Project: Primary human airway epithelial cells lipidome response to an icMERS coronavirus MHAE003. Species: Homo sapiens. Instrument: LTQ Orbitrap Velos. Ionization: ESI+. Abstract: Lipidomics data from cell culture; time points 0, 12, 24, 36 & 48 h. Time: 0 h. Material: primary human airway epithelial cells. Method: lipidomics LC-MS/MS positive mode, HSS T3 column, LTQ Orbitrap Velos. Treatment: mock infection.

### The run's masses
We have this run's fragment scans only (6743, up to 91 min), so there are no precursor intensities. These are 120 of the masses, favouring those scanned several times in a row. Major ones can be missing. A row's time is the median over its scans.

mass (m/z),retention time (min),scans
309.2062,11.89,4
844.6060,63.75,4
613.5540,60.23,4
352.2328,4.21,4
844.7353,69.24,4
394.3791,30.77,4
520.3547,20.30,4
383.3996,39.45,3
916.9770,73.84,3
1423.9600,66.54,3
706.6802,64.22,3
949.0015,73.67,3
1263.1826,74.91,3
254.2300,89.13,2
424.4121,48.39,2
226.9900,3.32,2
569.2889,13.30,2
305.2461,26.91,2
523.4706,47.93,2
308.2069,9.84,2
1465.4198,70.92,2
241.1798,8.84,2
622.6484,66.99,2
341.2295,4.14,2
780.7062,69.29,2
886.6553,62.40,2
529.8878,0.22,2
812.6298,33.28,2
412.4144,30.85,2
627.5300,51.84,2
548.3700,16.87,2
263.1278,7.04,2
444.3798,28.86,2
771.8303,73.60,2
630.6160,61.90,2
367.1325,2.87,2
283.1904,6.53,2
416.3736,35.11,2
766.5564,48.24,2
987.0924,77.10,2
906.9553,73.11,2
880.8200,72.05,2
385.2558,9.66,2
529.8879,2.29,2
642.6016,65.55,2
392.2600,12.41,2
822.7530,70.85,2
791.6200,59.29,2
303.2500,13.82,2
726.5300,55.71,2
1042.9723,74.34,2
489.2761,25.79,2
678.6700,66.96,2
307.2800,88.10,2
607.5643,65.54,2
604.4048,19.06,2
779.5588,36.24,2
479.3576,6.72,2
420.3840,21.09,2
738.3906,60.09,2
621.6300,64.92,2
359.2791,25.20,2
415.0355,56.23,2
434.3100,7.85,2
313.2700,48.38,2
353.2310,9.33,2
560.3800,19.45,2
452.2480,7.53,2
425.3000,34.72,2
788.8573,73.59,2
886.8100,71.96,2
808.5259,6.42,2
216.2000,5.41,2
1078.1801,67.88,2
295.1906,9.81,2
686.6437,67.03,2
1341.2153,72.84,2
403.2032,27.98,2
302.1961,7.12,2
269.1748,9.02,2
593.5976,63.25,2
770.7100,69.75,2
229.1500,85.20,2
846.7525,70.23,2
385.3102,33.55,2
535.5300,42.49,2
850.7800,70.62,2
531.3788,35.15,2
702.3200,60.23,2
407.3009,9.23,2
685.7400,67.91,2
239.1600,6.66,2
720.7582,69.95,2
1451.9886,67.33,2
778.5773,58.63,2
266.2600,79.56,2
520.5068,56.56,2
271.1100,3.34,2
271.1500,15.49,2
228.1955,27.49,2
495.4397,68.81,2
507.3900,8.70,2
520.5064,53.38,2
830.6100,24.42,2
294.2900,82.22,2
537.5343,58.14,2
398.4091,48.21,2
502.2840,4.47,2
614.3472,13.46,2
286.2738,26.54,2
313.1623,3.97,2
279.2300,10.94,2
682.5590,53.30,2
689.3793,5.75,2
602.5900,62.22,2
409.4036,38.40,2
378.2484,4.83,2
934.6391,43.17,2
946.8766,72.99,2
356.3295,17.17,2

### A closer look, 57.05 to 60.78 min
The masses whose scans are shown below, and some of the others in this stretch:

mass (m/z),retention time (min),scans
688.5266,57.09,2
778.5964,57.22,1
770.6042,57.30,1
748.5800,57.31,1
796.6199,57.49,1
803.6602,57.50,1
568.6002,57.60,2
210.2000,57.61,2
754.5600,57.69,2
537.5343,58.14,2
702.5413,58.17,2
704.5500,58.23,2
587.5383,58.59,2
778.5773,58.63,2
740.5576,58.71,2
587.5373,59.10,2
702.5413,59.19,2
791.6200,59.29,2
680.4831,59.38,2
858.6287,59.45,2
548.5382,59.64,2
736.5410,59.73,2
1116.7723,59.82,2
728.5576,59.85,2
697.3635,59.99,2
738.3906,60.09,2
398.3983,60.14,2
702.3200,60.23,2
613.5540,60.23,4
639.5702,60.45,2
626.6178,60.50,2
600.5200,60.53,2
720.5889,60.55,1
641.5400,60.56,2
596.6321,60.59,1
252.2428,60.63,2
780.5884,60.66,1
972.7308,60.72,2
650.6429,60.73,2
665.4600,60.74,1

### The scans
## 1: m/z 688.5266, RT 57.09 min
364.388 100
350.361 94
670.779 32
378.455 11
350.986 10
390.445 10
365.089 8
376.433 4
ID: Best ion formula, uncertain: C38H75NO7P+. Some main peaks are unassigned, so the spectrum may be mixed.

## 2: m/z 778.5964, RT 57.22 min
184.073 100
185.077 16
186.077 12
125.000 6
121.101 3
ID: Likely the lipid PS O-36:0 (C42H84NO9P, [M+H]+). Estimated probability 0.78.
Assigned peaks:
184.073 C5H15NO4P+
125.000 C2H6O4P+

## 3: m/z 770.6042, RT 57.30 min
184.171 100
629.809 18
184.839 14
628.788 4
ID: Best ion formula, uncertain: C44H85NO7P+.

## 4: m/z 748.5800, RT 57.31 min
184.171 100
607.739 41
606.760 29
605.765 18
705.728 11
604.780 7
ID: Best ion formula, uncertain: C41H83NO8P+. This scan alone may not settle the call.

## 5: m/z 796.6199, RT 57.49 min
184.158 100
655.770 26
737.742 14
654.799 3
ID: Best ion formula, uncertain: C46H87NO7P+. Some main peaks are unassigned, so the spectrum may be mixed.

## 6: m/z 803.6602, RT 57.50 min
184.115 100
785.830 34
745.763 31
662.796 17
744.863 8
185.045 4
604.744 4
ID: Best ion formula, uncertain: C45H92N2O7P+. This scan alone may not settle the call. Some main peaks are unassigned, so the spectrum may be mixed.

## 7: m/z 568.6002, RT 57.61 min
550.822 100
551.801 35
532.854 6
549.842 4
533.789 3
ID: Composition C37H78NO2+; not identified further. This scan alone may not settle the call.

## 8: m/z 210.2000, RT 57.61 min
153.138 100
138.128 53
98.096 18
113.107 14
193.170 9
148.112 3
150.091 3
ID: No confident match or formula.

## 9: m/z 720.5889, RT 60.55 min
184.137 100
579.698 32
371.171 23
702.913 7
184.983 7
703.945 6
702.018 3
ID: Best ion formula, uncertain: C40H83NO7P+. Estimated probability 0.79.

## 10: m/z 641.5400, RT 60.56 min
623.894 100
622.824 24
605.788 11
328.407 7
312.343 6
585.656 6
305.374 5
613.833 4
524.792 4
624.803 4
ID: Reads as inorganic or metal-containing ion. Estimated probability 0.65.

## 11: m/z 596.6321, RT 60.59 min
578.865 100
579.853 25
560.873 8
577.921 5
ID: Best ion formula, uncertain: C39H82NO2+. This scan alone may not settle the call.

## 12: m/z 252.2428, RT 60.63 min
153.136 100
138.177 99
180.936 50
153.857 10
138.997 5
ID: Best ion formula, uncertain: C15H30N3+. This scan alone may not settle the call. Some main peaks are unassigned, so the spectrum may be mixed.

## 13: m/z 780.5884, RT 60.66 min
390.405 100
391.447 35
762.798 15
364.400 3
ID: Best ion formula, uncertain: C45H83NO7P+. Some main peaks are unassigned, so the spectrum may be mixed.

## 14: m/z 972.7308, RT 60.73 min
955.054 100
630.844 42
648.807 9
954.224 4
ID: Composition C54H102NO13+; not identified further. This scan alone may not settle the call. Some main peaks are unassigned, so the spectrum may be mixed.

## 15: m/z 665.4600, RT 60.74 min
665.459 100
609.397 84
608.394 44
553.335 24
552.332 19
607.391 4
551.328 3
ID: Best ion formula, uncertain: C42H64O4P+. What was isolated is the M+2 isotope of that ion.

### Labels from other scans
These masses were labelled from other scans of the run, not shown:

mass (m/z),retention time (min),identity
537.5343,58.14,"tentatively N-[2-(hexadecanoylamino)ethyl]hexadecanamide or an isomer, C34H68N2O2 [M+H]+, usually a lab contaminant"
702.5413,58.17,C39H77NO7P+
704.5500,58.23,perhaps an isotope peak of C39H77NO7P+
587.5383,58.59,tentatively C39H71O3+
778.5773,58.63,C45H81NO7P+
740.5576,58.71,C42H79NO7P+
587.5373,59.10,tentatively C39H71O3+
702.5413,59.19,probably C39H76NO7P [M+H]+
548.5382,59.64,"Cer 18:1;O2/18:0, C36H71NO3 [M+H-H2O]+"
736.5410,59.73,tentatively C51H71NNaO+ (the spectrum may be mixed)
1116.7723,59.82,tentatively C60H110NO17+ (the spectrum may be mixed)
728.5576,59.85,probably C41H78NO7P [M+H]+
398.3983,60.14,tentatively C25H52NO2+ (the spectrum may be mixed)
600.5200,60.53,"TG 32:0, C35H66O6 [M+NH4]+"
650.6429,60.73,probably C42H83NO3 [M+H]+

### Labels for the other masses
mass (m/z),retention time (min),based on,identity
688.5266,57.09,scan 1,tentatively C38H75NO7P+ (the spectrum may be mixed)
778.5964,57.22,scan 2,"likely PS O-36:0, C42H84NO9P [M+H]+"
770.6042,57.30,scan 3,tentatively C44H85NO7P+
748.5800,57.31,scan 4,tentatively C41H83NO8P+
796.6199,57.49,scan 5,tentatively C46H87NO7P+ (the spectrum may be mixed)
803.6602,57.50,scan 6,tentatively C45H92N2O7P+ (the spectrum may be mixed)
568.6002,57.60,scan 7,probably C37H78NO2+
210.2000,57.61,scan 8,unknown
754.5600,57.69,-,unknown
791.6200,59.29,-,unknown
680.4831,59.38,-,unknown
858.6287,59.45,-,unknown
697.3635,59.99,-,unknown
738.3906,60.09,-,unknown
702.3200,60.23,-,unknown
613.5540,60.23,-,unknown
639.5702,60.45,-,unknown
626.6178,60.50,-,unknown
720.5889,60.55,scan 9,tentatively C40H83NO7P+
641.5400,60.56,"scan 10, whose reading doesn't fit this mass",unknown
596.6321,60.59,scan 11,tentatively C39H82NO2+
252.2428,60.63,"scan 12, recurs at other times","tentatively C15H30N3+ (the spectrum may be mixed) (perhaps background, or a peak's tail)"
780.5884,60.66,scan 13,tentatively C45H83NO7P+ (the spectrum may be mixed)
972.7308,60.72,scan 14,probably C54H102NO13+ (the spectrum may be mixed)
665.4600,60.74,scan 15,perhaps an isotope peak of C42H64O4P+